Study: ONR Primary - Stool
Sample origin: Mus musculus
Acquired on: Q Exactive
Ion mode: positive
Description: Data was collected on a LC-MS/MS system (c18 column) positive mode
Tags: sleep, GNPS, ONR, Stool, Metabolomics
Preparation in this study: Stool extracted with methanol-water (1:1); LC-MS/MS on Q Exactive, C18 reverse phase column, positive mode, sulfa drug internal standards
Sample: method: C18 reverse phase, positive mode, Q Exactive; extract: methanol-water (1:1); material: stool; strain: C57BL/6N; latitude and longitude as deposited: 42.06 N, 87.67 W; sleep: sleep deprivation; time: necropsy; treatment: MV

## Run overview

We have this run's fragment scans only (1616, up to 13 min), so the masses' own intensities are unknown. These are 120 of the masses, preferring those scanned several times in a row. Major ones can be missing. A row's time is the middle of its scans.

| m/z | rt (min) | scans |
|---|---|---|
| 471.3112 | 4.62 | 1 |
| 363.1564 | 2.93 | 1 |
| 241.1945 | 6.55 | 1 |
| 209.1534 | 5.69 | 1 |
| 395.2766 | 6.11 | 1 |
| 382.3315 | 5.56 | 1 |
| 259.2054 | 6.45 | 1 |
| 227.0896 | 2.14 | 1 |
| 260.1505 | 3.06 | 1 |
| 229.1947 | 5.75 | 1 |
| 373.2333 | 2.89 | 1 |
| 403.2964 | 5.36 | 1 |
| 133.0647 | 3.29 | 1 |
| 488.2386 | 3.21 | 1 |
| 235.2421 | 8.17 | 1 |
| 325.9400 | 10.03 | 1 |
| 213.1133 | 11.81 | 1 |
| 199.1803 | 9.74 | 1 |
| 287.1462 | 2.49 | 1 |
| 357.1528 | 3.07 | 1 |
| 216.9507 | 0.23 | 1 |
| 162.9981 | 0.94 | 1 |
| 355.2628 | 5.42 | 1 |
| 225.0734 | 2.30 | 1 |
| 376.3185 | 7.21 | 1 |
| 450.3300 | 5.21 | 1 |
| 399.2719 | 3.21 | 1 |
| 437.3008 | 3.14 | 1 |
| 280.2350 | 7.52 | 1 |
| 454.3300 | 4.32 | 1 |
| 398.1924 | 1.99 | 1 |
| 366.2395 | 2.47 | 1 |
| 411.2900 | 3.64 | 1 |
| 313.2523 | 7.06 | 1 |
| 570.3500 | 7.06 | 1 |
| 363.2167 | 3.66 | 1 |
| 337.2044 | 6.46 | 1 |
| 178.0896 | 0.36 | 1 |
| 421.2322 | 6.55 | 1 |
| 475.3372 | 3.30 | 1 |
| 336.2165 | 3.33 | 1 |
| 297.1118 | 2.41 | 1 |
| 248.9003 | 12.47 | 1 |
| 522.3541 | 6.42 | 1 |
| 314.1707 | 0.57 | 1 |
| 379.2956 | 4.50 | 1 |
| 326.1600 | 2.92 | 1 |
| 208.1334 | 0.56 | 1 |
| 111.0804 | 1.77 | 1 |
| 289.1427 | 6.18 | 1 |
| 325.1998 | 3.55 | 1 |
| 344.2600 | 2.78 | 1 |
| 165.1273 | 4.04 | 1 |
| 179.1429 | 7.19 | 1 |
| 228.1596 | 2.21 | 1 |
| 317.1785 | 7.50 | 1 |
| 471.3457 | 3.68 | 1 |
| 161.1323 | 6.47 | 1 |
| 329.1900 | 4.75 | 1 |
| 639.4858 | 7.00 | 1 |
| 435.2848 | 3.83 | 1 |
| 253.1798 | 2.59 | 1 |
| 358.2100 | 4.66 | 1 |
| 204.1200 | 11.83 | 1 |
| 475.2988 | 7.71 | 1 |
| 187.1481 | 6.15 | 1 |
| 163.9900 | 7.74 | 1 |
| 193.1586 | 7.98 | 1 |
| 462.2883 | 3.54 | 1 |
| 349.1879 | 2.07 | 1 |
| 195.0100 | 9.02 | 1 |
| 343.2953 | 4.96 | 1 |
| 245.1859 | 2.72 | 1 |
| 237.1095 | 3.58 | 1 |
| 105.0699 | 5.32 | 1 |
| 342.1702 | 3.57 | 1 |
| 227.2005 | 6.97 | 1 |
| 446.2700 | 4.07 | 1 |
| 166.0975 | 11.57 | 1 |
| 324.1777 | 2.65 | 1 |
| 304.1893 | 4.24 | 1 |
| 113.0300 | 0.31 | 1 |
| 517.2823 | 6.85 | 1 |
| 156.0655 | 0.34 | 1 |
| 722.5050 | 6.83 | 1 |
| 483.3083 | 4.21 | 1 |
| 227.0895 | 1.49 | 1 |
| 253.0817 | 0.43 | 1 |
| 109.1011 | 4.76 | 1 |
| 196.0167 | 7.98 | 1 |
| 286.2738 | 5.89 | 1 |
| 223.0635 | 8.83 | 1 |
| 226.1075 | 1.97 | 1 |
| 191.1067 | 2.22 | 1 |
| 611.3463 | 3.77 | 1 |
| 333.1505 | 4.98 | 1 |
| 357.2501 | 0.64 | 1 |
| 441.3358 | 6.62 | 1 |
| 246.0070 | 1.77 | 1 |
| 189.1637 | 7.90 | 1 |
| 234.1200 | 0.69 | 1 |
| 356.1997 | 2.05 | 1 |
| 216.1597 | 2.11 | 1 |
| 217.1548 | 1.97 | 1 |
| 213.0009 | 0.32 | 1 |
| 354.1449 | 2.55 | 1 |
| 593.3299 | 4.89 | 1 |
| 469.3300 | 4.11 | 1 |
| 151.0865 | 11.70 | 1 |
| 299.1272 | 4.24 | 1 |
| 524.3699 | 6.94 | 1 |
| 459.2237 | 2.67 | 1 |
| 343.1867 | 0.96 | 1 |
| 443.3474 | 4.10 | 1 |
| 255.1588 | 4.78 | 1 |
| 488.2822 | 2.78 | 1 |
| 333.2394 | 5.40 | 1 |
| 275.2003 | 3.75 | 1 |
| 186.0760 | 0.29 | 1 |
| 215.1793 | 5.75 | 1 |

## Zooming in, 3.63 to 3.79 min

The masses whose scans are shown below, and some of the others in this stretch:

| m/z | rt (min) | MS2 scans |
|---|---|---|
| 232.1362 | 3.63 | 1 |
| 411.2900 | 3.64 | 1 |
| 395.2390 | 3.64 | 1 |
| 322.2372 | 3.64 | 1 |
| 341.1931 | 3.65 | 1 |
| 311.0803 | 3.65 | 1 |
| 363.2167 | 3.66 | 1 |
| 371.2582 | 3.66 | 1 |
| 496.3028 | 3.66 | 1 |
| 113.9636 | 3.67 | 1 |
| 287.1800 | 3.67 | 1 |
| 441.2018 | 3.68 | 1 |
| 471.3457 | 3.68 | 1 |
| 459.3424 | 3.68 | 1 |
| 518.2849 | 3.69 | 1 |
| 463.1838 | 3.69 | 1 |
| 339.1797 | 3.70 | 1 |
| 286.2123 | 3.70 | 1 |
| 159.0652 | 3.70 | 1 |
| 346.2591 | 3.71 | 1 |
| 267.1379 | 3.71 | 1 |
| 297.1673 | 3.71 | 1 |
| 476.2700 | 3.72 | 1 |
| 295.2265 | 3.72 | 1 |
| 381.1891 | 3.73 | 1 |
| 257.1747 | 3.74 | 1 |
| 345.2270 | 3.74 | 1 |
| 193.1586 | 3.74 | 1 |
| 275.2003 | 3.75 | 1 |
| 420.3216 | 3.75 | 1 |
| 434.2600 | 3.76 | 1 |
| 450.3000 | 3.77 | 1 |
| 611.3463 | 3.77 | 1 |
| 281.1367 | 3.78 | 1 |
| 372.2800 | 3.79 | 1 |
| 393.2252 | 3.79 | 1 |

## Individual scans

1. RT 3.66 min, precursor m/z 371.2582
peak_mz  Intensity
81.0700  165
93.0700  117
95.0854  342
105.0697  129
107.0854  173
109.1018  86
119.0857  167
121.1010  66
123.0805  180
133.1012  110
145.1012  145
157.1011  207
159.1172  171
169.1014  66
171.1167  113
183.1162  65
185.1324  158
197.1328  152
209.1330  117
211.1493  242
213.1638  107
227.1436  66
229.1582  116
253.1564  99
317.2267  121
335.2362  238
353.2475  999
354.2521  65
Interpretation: Level 3: related to the [M+H-2H2O]+ ion of cholic acid, CC(CCC(=O)O)C1CCC2C3C(O)CC4CC(O)CCC4(C)C3CC(O)C12C, with -H2 (-2.0157 Da). That gives C24H35O3+. The scaffold is a hypothesis.
Peaks:
  81.0700 = C6H9+
  93.0700 = C7H9+
  95.0854 = C7H11+
  105.0697 = C8H9+
  107.0854 = C8H11+
  109.1018 = C8H13+
  119.0857 = C9H11+
  121.1010 = C9H13+
  133.1012 = C10H13+
  145.1012 = C11H13+
  157.1011 = C12H13+
  159.1172 = C12H15+
  169.1014 = C13H13+
  171.1167 = C13H15+
  183.1162 = C14H15+
  185.1324 = C14H17+
  197.1328 = C15H17+
  209.1330 = C16H17+
  213.1638 = C16H21+
  227.1436 = C16H19O+
  317.2267 = C24H29+
  335.2362 = C24H31O+
  353.2475 = C24H33O2+

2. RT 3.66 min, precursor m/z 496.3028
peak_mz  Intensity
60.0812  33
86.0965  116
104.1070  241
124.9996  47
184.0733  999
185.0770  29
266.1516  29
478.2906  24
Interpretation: [M+H]+ of PC 15:0, C23H46NO8P.
Peaks:
  86.0965 = C5H12N+
  104.1070 = C5H14NO+
  124.9996 = C2H6O4P+
  184.0733 = C5H15NO4P+

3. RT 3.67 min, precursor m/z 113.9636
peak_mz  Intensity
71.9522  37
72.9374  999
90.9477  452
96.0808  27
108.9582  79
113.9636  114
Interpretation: Likely iron adduct ion: FeC2H4NO+.

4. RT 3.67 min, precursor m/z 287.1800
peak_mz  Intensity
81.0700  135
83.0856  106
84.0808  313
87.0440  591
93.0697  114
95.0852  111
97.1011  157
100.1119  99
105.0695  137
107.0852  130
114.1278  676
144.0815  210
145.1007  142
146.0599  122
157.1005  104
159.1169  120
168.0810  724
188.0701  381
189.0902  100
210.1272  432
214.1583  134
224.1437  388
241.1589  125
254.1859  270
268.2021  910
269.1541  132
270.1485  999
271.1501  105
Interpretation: Fragments with one fitting formula: 157.1005 C12H13+, 114.1278 C7H16N+, 107.0852 C8H11+, 105.0695 C8H9+, 100.1119 C6H14N+, 97.1011 C7H13+, 95.0852 C7H11+, 93.0697 C7H9+, 87.0440 C4H7O2+, 84.0808 C5H10N+, 83.0856 C6H11+, 81.0700 C6H9+. No confident formula. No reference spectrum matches.

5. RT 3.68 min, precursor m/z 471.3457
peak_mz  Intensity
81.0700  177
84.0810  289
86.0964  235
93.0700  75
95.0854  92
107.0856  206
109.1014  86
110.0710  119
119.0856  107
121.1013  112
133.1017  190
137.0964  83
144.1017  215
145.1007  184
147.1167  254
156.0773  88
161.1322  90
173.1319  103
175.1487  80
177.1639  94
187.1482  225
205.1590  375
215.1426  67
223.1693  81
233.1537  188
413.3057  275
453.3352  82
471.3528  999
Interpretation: Losses from the precursor: H2O to 453.3352. Fragments with one fitting formula: 173.1319 C13H17+, 161.1322 C12H17+, 147.1167 C11H15+, 145.1007 C11H13+, 144.1017 C7H14NO2+, 137.0964 C9H13O+, 133.1017 C10H13+, 121.1013 C9H13+, 119.0856 C9H11+, 110.0710 C5H8N3+, 109.1014 C8H13+, 107.0856 C8H11+, 95.0854 C7H11+, 93.0700 C7H9+, 86.0964 C5H12N+, 84.0810 C5H10N+, 81.0700 C6H9+. No confident formula. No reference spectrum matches.

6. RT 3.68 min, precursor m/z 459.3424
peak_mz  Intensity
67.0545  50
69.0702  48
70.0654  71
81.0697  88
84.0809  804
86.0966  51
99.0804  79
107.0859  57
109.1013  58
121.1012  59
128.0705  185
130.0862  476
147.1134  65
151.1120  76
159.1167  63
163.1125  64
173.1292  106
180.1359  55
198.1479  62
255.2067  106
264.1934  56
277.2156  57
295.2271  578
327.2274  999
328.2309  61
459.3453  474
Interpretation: Ion C24H47N2O6+, likely [M+H]+ of C24H46N2O6; structure open. Likely class: Carboxylic acids and derivatives.
Peaks:
  67.0545 = C5H7+
  69.0702 = C5H9+
  70.0654 = C4H8N+
  81.0697 = C6H9+
  84.0809 = C5H10N+
  86.0966 = C5H12N+
  99.0804 = C6H11O+
  107.0859 = C8H11+
  109.1013 = C8H13+
  121.1012 = C9H13+
  128.0705 = C6H10NO2+
  130.0862 = C6H12NO2+
  147.1134 = C6H15N2O2+
  151.1120 = C10H15O+
  159.1167 = C12H15+
  163.1125 = C11H15O+
  173.1292 = C8H17N2O2+
  198.1479 = C11H20NO2+
  255.2067 = C14H27N2O2+
  295.2271 = C18H31O3+
  327.2274 = C17H31N2O4+
  459.3453 = C24H47N2O6+ precursor

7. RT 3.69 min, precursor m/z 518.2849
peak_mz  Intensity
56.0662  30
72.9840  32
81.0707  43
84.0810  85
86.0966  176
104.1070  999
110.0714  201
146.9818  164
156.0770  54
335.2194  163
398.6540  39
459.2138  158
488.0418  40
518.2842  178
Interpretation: Elutes with scan 2, and the two masses fit one molecule, C23H46NO8P, as [M+H]+ there and [M+Na]+ here. So this ion is probably C23H46NNaO8P+.
Peaks:
  81.0707 = C6H9+
  84.0810 = C5H10N+
  86.0966 = C5H12N+
  104.1070 = C5H14NO+
  146.9818 = C2H5NaO4P+
  335.2194 = C18H32NaO4+
  518.2842 = C23H46NNaO8P+ precursor

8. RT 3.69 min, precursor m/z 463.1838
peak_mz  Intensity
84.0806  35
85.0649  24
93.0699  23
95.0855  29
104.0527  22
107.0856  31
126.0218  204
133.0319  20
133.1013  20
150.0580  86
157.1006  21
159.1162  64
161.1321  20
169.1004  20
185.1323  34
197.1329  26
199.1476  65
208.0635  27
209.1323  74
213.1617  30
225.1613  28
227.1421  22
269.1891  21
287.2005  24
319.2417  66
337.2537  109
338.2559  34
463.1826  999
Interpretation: Likely Diferuloyl putrescine, COc1cc(C=CC(=O)NCCCCNC(=O)C=Cc2ccc(O)c(OC)c2)ccc1O (C24H28N2O6, [M+Na]+). Likely class: Cinnamic acids and derivatives. This ion alone may not settle the call.
Peaks:
  84.0806 = C5H10N+
  85.0649 = C5H9O+
  93.0699 = C7H9+
  95.0855 = C7H11+
  107.0856 = C8H11+
  133.1013 = C10H13+
  157.1006 = C12H13+
  159.1162 = C12H15+
  161.1321 = C12H17+
  169.1004 = C13H13+
  185.1323 = C14H17+
  197.1329 = C15H17+
  199.1476 = C15H19+
  208.0635 = C13H8N2O+•
  209.1323 = C16H17+
  227.1421 = C16H19O+
  269.1891 = C19H25O+
  463.1826 = C24H28N2NaO6+ precursor

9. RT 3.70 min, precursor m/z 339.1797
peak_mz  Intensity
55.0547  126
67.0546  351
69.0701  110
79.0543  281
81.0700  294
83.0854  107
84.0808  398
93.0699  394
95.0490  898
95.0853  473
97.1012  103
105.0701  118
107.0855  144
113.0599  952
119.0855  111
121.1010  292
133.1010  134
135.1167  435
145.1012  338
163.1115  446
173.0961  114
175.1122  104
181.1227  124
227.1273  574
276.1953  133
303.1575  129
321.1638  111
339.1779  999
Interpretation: Fragments with one fitting formula: 163.1115 C11H15O+, 145.1012 C11H13+, 135.1167 C10H15+, 133.1010 C10H13+, 121.1010 C9H13+, 119.0855 C9H11+, 113.0599 C6H9O2+, 107.0855 C8H11+, 105.0701 C8H9+, 97.1012 C7H13+, 95.0853 C7H11+, 95.0490 C6H7O+, 93.0699 C7H9+, 84.0808 C5H10N+, 83.0854 C6H11+, 81.0700 C6H9+, 79.0543 C6H7+, 69.0701 C5H9+, 67.0546 C5H7+, 55.0547 C4H7+. No confident formula. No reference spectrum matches.

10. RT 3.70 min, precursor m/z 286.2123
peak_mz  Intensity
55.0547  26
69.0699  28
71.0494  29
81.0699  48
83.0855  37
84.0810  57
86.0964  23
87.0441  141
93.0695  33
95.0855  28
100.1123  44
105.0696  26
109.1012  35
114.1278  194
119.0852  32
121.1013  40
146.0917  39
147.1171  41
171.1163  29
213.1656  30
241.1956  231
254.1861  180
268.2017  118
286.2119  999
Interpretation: Best ion formula, uncertain: C14H28N3O3+. The call may need more than this one scan.
Peaks:
  55.0547 = C4H7+
  69.0699 = C5H9+
  71.0494 = C4H7O+
  81.0699 = C6H9+
  83.0855 = C6H11+
  84.0810 = C5H10N+
  86.0964 = C5H12N+
  87.0441 = C4H7O2+
  93.0695 = C7H9+
  95.0855 = C7H11+
  100.1123 = C6H14N+
  105.0696 = C8H9+
  109.1012 = C8H13+
  114.1278 = C7H16N+
  119.0852 = C9H11+
  121.1013 = C9H13+
  146.0917 = C5H12N3O2+
  147.1171 = C11H15+
  171.1163 = C13H15+
  254.1861 = C13H24N3O2+
  268.2017 = C14H26N3O2+
  286.2119 = C14H28N3O3+ precursor

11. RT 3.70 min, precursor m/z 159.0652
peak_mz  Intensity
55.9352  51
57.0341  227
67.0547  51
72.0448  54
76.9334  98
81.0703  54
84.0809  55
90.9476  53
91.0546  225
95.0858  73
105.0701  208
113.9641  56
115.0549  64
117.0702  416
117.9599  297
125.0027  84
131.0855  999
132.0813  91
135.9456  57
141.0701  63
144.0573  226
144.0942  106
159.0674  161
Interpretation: Best ion formula, uncertain: C7H11O4+. This scan alone may not settle the call.

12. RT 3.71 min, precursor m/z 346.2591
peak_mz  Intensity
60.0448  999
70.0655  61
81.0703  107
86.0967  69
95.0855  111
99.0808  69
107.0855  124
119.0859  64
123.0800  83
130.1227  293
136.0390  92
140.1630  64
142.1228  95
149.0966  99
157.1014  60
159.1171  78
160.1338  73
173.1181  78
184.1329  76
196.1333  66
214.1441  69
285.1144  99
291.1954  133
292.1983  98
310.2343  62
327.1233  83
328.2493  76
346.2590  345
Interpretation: Best ion formula, uncertain: C18H36NO5+.
Ranked candidates for C18H35NO5 [M+H]+:
  0.22 Broussonetine C, O=C(CCCO)CCCCCCCCCC1NC(CO)C(O)C1O
  0.08 Broussonetine D, O=C(CCCCO)CCCCCCCCC1NC(CO)C(O)C1O
  0.03 O=C(O)CC(O)CCCCCCCCCC1CCC(O)C(CO)N1 (in silico)
  0.67 none of these
Peaks:
  60.0448 = C2H6NO+
  70.0655 = C4H8N+
  81.0703 = C6H9+
  86.0967 = C5H12N+
  95.0855 = C7H11+
  99.0808 = C6H11O+
  107.0855 = C8H11+
  119.0859 = C9H11+
  123.0800 = C8H11O+
  130.1227 = C7H16NO+
  136.0390 = C7H6NO2+
  142.1228 = C8H16NO+
  149.0966 = C10H13O+
  157.1014 = C12H13+
  159.1171 = C12H15+
  160.1338 = C8H18NO2+
  173.1181 = C9H17O3+
  184.1329 = C10H18NO2+
  214.1441 = C11H20NO3+
  328.2493 = C18H34NO4+
  346.2590 = C18H36NO5+ precursor

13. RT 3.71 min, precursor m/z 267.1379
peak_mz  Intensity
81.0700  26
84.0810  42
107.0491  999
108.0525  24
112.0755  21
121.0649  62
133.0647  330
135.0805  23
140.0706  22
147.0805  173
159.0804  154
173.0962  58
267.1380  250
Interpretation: Ion C18H19O2+, likely [M+H]+ of C18H18O2; structure open.
Ranked candidates for C18H18O2 [M+H]+:
  0.08 4b,5,6,10b,11,12-hexahydrochrysene-2,8-diol, Oc1ccc2c(c1)CCC1c3ccc(O)cc3CCC21
  0.05 Oc1ccc2c(c1)CCC1(C2)Cc2ccc(O)cc2C1
  0.04 Oc1ccc2c(c1)CC1(CC2)Cc2ccc(O)cc2C1
  0.83 none of these
Peaks:
  107.0491 = C7H7O+
  121.0649 = C8H9O+
  133.0647 = C9H9O+
  147.0805 = C10H11O+
  159.0804 = C11H11O+
  173.0962 = C12H13O+
  267.1380 = C18H19O2+ precursor

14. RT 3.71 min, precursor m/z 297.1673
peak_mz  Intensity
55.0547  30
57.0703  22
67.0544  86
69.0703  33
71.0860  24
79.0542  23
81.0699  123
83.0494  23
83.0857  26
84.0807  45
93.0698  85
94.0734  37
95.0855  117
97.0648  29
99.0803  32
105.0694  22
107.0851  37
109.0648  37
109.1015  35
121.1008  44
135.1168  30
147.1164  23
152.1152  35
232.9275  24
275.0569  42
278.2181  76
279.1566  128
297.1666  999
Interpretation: Losses from the precursor: H2O to 279.1566. Fragments with one fitting formula: 147.1164 C11H15+, 135.1168 C10H15+, 121.1008 C9H13+, 109.1015 C8H13+, 107.0851 C8H11+, 105.0694 C8H9+, 99.0803 C6H11O+, 97.0648 C6H9O+, 95.0855 C7H11+, 93.0698 C7H9+, 84.0807 C5H10N+, 83.0857 C6H11+, 83.0494 C5H7O+, 81.0699 C6H9+, 79.0542 C6H7+, 71.0860 C5H11+, 69.0703 C5H9+, 67.0544 C5H7+, 57.0703 C4H9+, 55.0547 C4H7+. No confident formula. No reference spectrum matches.

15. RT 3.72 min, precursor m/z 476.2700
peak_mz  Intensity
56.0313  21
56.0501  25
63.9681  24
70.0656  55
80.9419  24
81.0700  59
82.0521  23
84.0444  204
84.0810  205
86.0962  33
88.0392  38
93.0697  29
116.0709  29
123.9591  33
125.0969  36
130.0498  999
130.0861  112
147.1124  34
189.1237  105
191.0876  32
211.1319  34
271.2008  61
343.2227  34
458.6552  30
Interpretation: Fragments with one fitting formula: 130.0861 C6H12NO2+, 130.0498 C5H8NO3+, 84.0810 C5H10N+, 84.0444 C4H6NO+, 81.0700 C6H9+, 70.0656 C4H8N+. No confident formula. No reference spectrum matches.

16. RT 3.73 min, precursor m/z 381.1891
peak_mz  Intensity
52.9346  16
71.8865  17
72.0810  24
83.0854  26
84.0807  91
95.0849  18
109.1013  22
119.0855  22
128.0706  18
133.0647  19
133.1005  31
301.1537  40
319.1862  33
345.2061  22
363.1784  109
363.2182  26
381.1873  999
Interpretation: Losses from the precursor: H2O to 363.1784. Fragments with one fitting formula: 133.1005 C10H13+, 128.0706 C6H10NO2+, 119.0855 C9H11+, 109.1013 C8H13+, 95.0849 C7H11+, 84.0807 C5H10N+, 83.0854 C6H11+, 72.0810 C4H10N+. Ranked ion formulas (unconfirmed): C19H26N4NaO3+ 0.14. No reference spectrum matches.

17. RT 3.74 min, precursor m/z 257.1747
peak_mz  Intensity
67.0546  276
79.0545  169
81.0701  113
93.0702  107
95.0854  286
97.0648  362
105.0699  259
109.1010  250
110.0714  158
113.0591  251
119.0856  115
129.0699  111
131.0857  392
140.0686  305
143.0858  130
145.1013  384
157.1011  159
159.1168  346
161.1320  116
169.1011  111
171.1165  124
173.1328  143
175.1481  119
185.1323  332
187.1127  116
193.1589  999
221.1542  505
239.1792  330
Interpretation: Losses from the precursor: 2 H2O to 221.1542, CH2O2 + H2O to 193.1589. Fragments with one fitting formula: 110.0714 C5H8N3+, 109.1010 C8H13+, 97.0648 C6H9O+, 95.0854 C7H11+, 93.0702 C7H9+, 81.0701 C6H9+, 79.0545 C6H7+, 67.0546 C5H7+. No confident formula. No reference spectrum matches.

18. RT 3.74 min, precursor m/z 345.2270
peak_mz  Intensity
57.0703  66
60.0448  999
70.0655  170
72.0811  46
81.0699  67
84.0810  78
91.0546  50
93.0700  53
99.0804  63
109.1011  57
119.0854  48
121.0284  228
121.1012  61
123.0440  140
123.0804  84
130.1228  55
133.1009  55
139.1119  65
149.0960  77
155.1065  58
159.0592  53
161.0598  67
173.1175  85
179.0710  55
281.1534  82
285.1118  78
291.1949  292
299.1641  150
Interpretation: Losses from the precursor: 3 H2O to 291.1949. Fragments with one fitting formula: 173.1175 C9H17O3+, 155.1065 C9H15O2+, 139.1119 C9H15O+, 133.1009 C10H13+, 130.1228 C7H16NO+, 123.0804 C8H11O+, 123.0440 C7H7O2+, 121.1012 C9H13+, 109.1011 C8H13+, 99.0804 C6H11O+, 93.0700 C7H9+, 91.0546 C7H7+, 84.0810 C5H10N+, 81.0699 C6H9+, 70.0655 C4H8N+, 60.0448 C2H6NO+, 57.0703 C4H9+. No confident formula. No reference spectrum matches.

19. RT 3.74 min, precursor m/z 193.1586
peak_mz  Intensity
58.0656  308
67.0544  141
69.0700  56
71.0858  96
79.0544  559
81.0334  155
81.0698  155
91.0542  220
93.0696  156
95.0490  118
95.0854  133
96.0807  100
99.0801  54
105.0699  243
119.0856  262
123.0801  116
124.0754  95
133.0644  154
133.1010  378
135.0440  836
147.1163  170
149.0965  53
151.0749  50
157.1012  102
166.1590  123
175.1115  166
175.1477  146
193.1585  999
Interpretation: Ion formula C13H21O+; adduct and structure open.
Peaks:
  67.0544 = C5H7+
  69.0700 = C5H9+
  71.0858 = C5H11+
  79.0544 = C6H7+
  81.0334 = C5H5O+
  81.0698 = C6H9+
  91.0542 = C7H7+
  93.0696 = C7H9+
  95.0490 = C6H7O+
  95.0854 = C7H11+
  99.0801 = C6H11O+
  105.0699 = C8H9+
  119.0856 = C9H11+
  123.0801 = C8H11O+
  133.1010 = C10H13+
  147.1163 = C11H15+
  149.0965 = C10H13O+
  175.1477 = C13H19+
  193.1585 = C13H21O+ precursor

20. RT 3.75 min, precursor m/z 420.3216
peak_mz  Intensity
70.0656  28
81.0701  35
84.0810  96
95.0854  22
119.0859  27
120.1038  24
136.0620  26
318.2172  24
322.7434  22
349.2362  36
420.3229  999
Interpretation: Best ion formula, uncertain: C24H42N3O3+. This scan alone may not settle the call.
Peaks:
  70.0656 = C4H8N+
  81.0701 = C6H9+
  84.0810 = C5H10N+
  95.0854 = C7H11+
  119.0859 = C9H11+
  318.2172 = C18H28N3O2+
  349.2362 = C19H31N3O3+•
  420.3229 = C24H42N3O3+ precursor

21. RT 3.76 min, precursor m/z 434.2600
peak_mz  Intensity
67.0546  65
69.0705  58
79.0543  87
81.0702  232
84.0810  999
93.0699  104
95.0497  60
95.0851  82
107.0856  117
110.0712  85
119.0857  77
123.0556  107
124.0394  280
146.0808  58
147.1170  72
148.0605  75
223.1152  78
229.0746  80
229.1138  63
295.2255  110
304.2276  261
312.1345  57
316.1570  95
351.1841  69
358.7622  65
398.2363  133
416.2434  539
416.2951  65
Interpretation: Fragments with one fitting formula: 148.0605 C5H10NO4+, 147.1170 C11H15+, 146.0808 C6H12NO3+, 124.0394 C6H6NO2+, 123.0556 C6H7N2O+, 119.0857 C9H11+, 110.0712 C5H8N3+, 107.0856 C8H11+, 95.0851 C7H11+, 95.0497 C6H7O+, 93.0699 C7H9+, 84.0810 C5H10N+, 81.0702 C6H9+, 79.0543 C6H7+, 69.0705 C5H9+, 67.0546 C5H7+. No confident formula. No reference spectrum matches.

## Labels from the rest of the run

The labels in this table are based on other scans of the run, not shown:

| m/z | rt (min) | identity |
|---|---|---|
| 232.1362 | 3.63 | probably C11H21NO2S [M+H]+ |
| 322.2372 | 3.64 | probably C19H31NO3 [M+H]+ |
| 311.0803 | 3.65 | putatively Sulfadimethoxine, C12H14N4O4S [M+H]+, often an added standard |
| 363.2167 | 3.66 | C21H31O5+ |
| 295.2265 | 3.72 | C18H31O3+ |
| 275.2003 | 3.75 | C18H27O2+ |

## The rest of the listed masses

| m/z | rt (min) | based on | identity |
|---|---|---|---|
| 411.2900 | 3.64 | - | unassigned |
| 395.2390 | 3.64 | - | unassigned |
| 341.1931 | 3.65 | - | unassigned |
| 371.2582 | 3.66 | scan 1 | C24H35O3+ |
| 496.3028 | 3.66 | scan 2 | PC 15:0, C23H46NO8P [M+H]+ |
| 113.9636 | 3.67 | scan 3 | probably an iron adduct ion |
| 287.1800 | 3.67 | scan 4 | unassigned |
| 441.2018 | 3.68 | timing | probably [M+H]+ of the molecule that gives 463.1838 (likely Diferuloyl putrescine) |
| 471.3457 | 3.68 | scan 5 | unassigned |
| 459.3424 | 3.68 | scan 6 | probably C24H46N2O6 [M+H]+ |
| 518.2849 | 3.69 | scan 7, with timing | probably [M+Na]+ of the molecule that gives 496.3028 (PC 15:0) |
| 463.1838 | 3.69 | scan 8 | likely Diferuloyl putrescine, C24H28N2O6 [M+Na]+ |
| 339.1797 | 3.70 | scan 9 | unassigned |
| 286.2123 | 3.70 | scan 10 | tentatively C14H28N3O3+ |
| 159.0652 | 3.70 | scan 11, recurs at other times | tentatively C7H11O4+ (perhaps background, or a peak's tail) |
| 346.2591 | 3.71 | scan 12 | tentatively C18H36NO5+ |
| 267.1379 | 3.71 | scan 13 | probably C18H18O2 [M+H]+ |
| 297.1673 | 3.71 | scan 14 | unassigned |
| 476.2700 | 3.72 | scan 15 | unassigned |
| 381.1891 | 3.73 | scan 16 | unassigned |
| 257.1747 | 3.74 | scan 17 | unassigned |
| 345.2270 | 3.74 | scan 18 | unassigned |
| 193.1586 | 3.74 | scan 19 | C13H21O+ |
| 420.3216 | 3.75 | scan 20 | tentatively C24H42N3O3+ |
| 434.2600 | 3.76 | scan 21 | unassigned |
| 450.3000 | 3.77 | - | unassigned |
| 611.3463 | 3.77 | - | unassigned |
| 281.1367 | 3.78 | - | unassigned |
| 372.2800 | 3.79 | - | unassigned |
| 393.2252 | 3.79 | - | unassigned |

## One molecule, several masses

- At 3.66 min, 2 masses probably come from one molecule, PC 15:0 (C23H46NO8P): 496.3028 [M+H]+ and 518.2849 [M+Na]+.
- At 3.69 min, 2 masses probably come from one molecule, likely Diferuloyl putrescine (C24H28N2O6): 463.1838 [M+Na]+ and 441.2018 [M+H]+.